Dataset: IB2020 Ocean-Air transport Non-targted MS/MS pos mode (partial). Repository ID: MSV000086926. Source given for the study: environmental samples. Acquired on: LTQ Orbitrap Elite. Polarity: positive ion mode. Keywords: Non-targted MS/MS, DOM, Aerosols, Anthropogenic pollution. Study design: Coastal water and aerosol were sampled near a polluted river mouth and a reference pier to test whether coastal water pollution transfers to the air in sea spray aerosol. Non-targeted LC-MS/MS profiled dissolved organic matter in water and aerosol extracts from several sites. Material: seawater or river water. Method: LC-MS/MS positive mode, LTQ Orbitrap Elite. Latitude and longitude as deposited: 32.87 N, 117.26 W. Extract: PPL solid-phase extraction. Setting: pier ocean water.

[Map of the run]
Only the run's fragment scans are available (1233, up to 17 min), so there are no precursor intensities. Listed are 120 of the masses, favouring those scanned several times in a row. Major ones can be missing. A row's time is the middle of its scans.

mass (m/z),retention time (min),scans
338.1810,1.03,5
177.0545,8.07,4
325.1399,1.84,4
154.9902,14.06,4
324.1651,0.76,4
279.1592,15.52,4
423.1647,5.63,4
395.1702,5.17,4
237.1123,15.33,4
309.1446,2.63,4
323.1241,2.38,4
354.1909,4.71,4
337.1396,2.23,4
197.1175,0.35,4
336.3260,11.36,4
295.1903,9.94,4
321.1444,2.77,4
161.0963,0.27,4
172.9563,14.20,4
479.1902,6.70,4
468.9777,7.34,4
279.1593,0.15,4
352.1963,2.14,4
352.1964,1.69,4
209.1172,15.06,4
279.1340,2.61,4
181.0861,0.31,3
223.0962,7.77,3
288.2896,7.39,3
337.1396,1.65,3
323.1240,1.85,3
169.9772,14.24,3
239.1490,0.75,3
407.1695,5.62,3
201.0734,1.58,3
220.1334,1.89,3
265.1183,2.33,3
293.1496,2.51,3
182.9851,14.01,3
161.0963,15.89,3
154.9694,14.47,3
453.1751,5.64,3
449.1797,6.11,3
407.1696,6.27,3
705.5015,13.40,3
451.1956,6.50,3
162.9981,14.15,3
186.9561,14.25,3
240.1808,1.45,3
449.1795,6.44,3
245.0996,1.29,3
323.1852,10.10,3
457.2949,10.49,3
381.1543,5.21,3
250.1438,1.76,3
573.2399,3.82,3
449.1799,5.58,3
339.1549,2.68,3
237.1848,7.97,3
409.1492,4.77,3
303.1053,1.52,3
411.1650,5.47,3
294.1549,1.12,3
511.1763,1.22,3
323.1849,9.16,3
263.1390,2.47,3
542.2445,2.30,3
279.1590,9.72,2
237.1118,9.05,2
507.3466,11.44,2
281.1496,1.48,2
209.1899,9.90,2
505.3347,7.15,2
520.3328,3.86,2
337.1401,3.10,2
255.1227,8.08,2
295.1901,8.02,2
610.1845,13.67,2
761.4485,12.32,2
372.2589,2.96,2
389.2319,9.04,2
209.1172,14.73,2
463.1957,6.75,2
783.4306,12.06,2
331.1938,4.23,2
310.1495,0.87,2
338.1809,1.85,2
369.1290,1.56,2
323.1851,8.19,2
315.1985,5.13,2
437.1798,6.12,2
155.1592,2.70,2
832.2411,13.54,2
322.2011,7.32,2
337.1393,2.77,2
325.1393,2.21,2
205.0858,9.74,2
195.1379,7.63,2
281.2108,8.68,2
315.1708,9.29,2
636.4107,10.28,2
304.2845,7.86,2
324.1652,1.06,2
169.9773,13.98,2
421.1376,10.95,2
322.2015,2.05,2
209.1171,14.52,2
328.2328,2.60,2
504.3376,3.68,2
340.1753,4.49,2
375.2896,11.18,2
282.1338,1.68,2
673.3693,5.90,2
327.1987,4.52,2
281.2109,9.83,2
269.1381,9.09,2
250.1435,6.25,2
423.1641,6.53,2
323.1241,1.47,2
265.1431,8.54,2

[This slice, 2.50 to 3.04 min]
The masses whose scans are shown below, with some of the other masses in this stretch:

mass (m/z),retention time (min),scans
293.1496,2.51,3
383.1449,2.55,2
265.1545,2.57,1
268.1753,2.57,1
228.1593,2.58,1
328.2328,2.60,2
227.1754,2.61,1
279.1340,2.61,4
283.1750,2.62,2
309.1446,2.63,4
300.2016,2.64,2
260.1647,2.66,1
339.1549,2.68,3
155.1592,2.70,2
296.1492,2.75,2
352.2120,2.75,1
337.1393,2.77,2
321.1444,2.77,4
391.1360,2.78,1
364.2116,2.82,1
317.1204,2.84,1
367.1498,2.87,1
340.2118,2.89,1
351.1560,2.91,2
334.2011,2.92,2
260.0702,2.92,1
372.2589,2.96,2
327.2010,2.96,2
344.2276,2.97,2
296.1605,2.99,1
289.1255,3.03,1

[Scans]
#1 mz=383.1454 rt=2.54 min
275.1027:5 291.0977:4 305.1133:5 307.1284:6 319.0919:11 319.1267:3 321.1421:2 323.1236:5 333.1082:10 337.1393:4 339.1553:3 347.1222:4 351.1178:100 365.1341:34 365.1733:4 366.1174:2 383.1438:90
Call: C17H23N2O8+; most likely C17H22N2O8 as [M+H]+. No structure assigned.
Peak formulas, by exact mass:
  307.1284 C15H19N2O5+ loss of C2H4O3
  319.0919 C15H15N2O6+
  351.1178 C16H19N2O7+ loss of CH4O
  383.1438 C17H23N2O8+ precursor

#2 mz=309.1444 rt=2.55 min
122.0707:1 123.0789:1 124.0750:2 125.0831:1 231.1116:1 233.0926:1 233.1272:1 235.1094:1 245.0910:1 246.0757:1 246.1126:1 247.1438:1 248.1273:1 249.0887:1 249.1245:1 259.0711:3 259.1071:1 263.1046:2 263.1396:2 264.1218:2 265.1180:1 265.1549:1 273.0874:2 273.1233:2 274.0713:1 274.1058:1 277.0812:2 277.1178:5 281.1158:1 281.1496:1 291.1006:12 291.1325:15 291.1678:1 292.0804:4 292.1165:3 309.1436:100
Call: Ion formula C15H21N2O5+; adduct and structure open.
Peak formulas, by exact mass:
  124.0750 C7H10NO+ loss of C8H11NO4
  231.1116 C13H15N2O2+ loss of C2H6O3
  233.1272 C13H17N2O2+ loss of C2H4O3
  245.0910 C13H13N2O3+
  246.0757 C13H12NO4+
  247.1438 C14H19N2O2+ loss of CH2O3
  248.1273 C14H18NO3+ loss of CH3NO2
  259.1071 C14H15N2O3+
  264.1218 C14H18NO4+ loss of CH3NO
  265.1180 C13H17N2O4+ loss of C2H4O
  273.1233 C15H17N2O3+ loss of 2 H2O
  274.1058 C15H16NO4+ loss of H2O + NH3
  277.1178 C14H17N2O4+ loss of CH4O
  291.1325 C15H19N2O4+ loss of H2O
  292.1165 C15H18NO5+ loss of NH3
  309.1436 C15H21N2O5+ precursor

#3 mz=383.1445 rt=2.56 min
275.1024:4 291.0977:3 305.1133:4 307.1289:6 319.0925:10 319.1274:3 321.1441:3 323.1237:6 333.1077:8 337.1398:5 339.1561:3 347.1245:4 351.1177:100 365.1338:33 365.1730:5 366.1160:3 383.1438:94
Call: C17H23N2O8+; most likely C17H22N2O8 as [M+H]+. No structure assigned.
Peak formulas, by exact mass:
  333.1077 C16H17N2O6+
  351.1177 C16H19N2O7+ loss of CH4O
  365.1338 C17H21N2O7+ loss of H2O
  383.1438 C17H23N2O8+ precursor

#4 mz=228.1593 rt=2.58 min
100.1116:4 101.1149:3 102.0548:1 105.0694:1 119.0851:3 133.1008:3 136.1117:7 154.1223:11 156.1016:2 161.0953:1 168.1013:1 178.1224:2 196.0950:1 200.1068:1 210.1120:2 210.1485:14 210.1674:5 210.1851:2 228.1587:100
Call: C12H22NO3+; most likely C12H21NO3 as [M+H]+. No structure assigned.
Peak formulas, by exact mass:
  100.1116 C6H14N+ loss of C6H8O3
  105.0694 C8H9+
  119.0851 C9H11+
  133.1008 C10H13+
  136.1117 C9H14N+ loss of C3H8O3
  154.1223 C9H16NO+ loss of C3H6O2
  156.1016 C8H14NO2+ loss of C4H8O
  161.0953 C11H13O+
  178.1224 C11H16NO+
  210.1485 C12H20NO2+ loss of H2O
  228.1587 C12H22NO3+ precursor

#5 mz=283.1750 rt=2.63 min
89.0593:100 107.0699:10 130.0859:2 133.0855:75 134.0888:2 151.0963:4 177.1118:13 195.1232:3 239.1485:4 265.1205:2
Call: C12H26O7, seen as [M+H]+. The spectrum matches Hexaethylene glycol, OCCOCCOCCOCCOCCOCCO (MSI level 2).
Peak formulas, by exact mass:
  89.0593 C4H9O2+ (*CCOCCO)
  133.0855 C6H13O3+ (*CCOCCOCCO)
  151.0963 C6H15O4+ (*OCCOCCOCCO)
  177.1118 C8H17O4+ (*CCOCCOCCOCCO)
  239.1485 C10H23O6+ loss of C2H4O

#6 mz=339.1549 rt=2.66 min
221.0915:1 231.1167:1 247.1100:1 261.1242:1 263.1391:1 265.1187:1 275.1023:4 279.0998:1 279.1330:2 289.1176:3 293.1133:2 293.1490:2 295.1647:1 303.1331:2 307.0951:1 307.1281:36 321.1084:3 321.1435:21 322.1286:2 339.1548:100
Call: C16H23N2O6+; most likely C16H22N2O6 as [M+H]+. No structure assigned.
Peak formulas, by exact mass:
  275.1023 C14H15N2O4+
  279.1330 C14H19N2O4+ loss of C2H4O2
  289.1176 C15H17N2O4+
  293.1490 C15H21N2O4+ loss of CH2O2
  303.1331 C16H19N2O4+ loss of 2 H2O
  307.1281 C15H19N2O5+ loss of CH4O
  321.1435 C16H21N2O5+ loss of H2O
  339.1548 C16H23N2O6+ precursor

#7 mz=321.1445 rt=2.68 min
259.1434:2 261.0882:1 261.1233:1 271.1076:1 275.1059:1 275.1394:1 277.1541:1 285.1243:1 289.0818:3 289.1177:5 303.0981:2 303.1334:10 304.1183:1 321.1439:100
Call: Ion formula C16H21N2O5+; adduct and structure open.
Peak formulas, by exact mass:
  259.1434 C15H19N2O2+ loss of CH2O3
  261.1233 C14H17N2O3+ loss of C2H4O2
  271.1076 C15H15N2O3+
  277.1541 C15H21N2O3+ loss of CO2
  289.1177 C15H17N2O4+ loss of CH4O
  303.1334 C16H19N2O4+ loss of H2O
  321.1439 C16H21N2O5+ precursor

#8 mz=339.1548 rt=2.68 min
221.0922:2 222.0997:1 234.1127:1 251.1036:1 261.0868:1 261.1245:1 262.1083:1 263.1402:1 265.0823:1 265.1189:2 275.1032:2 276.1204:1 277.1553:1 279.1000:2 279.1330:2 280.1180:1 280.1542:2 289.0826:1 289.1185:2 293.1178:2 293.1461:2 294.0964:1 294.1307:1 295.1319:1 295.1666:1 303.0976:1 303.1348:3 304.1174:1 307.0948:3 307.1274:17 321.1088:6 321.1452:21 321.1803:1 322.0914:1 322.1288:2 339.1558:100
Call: Mass differences fit CH4O to 307.1274, C2H4O2 to 279.1330.

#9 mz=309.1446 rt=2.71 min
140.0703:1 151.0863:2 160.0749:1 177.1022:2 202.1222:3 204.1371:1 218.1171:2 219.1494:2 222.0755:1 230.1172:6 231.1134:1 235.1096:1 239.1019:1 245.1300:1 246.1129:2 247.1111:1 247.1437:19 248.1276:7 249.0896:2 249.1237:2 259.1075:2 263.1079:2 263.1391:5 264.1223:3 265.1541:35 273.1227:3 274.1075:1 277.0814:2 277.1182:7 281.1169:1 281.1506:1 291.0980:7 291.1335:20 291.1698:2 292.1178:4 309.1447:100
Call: Ion formula C15H21N2O5+; adduct and structure open.
Peak formulas, by exact mass:
  151.0863 C8H11N2O+ loss of C7H10O4
  177.1022 C10H13N2O+ loss of C5H8O4
  202.1222 C13H16NO+ loss of C2H5NO4
  218.1171 C13H16NO2+ loss of C2H5NO3
  230.1172 C14H16NO2+ loss of CH5NO3
  247.1437 C14H19N2O2+ loss of CH2O3
  248.1276 C14H18NO3+ loss of CH3NO2
  259.1075 C14H15N2O3+
  264.1223 C14H18NO4+ loss of CH3NO
  265.1541 C14H21N2O3+ loss of CO2
  273.1227 C15H17N2O3+ loss of 2 H2O
  277.1182 C14H17N2O4+ loss of CH4O
  291.1335 C15H19N2O4+ loss of H2O
  292.1178 C15H18NO5+ loss of NH3
  309.1447 C15H21N2O5+ precursor

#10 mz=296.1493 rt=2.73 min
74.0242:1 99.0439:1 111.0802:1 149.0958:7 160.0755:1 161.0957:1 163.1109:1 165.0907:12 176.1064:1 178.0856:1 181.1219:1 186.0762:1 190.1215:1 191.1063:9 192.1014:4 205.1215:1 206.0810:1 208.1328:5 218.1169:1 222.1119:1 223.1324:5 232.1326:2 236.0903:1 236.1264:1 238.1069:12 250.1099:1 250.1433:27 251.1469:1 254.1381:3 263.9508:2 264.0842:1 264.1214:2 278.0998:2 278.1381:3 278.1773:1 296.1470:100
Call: C15H22NO5+; most likely C15H21NO5 as [M+H]+. No structure assigned.
Peak formulas, by exact mass:
  74.0242 C2H4NO2+
  149.0958 C10H13O+ loss of C5H9NO4
  160.0755 C10H10NO+ loss of C5H12O4
  165.0907 C10H13O2+ loss of C5H9NO3
  178.0856 C10H12NO2+ loss of C5H10O3
  186.0762 C8H12NO4+ loss of C7H10O
  191.1063 C12H15O2+ loss of C3H7NO3
  192.1014 C11H14NO2+ loss of C4H8O3
  208.1328 C12H18NO2+ loss of C3H4O3
  222.1119 C12H16NO3+ loss of C3H6O2
  223.1324 C13H19O3+ loss of C2H3NO2
  232.1326 C14H18NO2+ loss of CH2O2 + H2O
  238.1069 C12H16NO4+ loss of C3H6O
  250.1433 C14H20NO3+ loss of CH2O2
  254.1381 C13H20NO4+ loss of C2H2O
  264.1214 C14H18NO4+ loss of CH4O
  278.1381 C15H20NO4+ loss of H2O
  296.1470 C15H22NO5+ precursor

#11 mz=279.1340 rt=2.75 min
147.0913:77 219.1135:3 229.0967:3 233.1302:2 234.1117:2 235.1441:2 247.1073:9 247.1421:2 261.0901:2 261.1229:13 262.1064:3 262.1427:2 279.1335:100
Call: [M+H]+ of C14H18N2O4, probably alpha-ribazole, Cc1cc2ncn(C3OC(CO)C(O)C3O)c2cc1C. Class: Nucleoside and nucleotide analogues.
Peak formulas, by exact mass:
  147.0913 C9H11N2+ (*n1cnc2cc(C)c(C)cc21)
  247.1073 C13H15N2O3+ loss of CH4O
  261.1229 C14H17N2O3+ loss of H2O
  279.1335 C14H19N2O4+ precursor
Possible structures for C14H18N2O4 [M+H]+ (probability):
  alpha-ribazole, Cc1cc2ncn(C3OC(CO)C(O)C3O)c2cc1C (0.80)
  other (0.20)

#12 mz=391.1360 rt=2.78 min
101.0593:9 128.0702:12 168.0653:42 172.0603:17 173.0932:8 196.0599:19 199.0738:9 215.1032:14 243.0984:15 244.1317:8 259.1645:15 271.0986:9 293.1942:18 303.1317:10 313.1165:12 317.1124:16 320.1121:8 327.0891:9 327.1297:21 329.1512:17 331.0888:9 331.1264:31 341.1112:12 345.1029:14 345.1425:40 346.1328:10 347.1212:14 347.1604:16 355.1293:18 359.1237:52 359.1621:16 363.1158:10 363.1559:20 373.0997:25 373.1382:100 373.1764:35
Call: Mass differences fit C6H8O6 to 215.1032. Low-mass fragments fit 172.0603 C7H10NO4+, 168.0653 C8H10NO3+, 128.0702 C6H10NO2+, 101.0593 C5H9O2+.

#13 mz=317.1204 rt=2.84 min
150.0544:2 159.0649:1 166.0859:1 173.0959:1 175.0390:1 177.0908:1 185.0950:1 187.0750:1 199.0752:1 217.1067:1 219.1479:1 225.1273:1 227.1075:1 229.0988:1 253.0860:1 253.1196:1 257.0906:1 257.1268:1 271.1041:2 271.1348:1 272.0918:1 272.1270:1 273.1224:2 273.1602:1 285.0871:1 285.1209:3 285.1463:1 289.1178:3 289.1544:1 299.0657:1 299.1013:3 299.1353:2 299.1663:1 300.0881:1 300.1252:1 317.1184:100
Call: Low-mass fragments fit 166.0859 C9H12NO2+, 159.0649 C7H11O4+.

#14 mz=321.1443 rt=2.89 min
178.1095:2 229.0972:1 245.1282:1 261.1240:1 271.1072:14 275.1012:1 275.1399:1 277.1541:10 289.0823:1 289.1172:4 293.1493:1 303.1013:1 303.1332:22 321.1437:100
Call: Ion formula C16H21N2O5+; adduct and structure open.
Peak formulas, by exact mass:
  178.1095 C10H14N2O+•
  245.1282 C14H17N2O2+ loss of C2H4O3
  271.1072 C15H15N2O3+
  277.1541 C15H21N2O3+ loss of CO2
  289.1172 C15H17N2O4+ loss of CH4O
  303.1332 C16H19N2O4+ loss of H2O
  321.1437 C16H21N2O5+ precursor

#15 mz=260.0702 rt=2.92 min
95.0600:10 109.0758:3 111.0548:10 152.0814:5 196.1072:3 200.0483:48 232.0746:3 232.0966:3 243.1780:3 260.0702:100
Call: C9H14N3O4S+; most likely C9H13N3O4S as [M+H]+. No structure assigned. Class: Carboxylic acids and derivatives.
Peak formulas, by exact mass:
  95.0600 C5H7N2+ loss of C4H7NO4S
  109.0758 C6H9N2+ loss of C3H5NO4S
  111.0548 C5H7N2O+ loss of C4H7NO3S
  152.0814 C7H10N3O+ loss of C2H4O3S
  196.1072 C9H14N3O2+ loss of O2S
  200.0483 C7H10N3O2S+ loss of C2H4O2
  232.0746 C8H14N3O3S+ loss of CO
  260.0702 C9H14N3O4S+ precursor

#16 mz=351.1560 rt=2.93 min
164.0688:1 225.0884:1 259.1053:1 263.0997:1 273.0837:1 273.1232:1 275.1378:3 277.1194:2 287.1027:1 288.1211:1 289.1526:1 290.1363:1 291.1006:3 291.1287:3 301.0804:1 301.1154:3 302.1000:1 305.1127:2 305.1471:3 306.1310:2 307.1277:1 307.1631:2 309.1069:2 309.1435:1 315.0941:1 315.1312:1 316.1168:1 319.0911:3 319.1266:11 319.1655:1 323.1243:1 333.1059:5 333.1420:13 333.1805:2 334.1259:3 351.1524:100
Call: Ion formula probably C17H23N2O6+.

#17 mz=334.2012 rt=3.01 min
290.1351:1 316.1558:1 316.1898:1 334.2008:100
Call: C19H28NO4+; most likely C19H27NO4 as [M+H]+. No structure assigned.

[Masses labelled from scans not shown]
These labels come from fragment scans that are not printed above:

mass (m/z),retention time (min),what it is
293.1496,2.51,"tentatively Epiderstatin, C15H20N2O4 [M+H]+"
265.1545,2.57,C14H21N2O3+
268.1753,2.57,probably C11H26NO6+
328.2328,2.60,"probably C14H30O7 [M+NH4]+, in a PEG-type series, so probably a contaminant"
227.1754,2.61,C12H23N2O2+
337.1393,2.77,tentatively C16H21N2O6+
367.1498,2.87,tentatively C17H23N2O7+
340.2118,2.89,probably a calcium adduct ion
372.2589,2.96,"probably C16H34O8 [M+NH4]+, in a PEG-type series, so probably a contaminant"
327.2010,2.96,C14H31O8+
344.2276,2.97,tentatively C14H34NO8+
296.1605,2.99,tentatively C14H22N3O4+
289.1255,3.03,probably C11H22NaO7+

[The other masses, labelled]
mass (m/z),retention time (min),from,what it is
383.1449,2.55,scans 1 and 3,probably C17H22N2O8 [M+H]+
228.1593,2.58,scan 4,probably C12H21NO3 [M+H]+
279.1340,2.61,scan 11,"likely alpha-ribazole, C14H18N2O4 [M+H]+"
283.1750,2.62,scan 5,"putatively Hexaethylene glycol, C12H26O7 [M+H]+, usually a lab contaminant"
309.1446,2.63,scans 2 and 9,C15H21N2O5+
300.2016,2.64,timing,"probably [M+NH4]+ of the molecule that gives 283.1750 (putatively Hexaethylene glycol), usually a lab contaminant"
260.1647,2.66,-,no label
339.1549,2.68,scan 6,probably C16H22N2O6 [M+H]+
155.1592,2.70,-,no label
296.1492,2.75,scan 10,probably C15H21NO5 [M+H]+
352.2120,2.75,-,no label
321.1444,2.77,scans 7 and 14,C16H21N2O5+
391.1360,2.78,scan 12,no label
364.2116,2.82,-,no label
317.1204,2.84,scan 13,no label
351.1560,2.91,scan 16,tentatively C17H23N2O6+
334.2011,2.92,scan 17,probably C19H27NO4 [M+H]+
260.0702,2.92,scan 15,probably C9H13N3O4S [M+H]+

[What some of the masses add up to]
- At 2.62 min, 2 masses probably come from one molecule, putatively Hexaethylene glycol (C12H26O7), usually a lab contaminant: 283.1750 [M+H]+ and 300.2016 [M+NH4]+.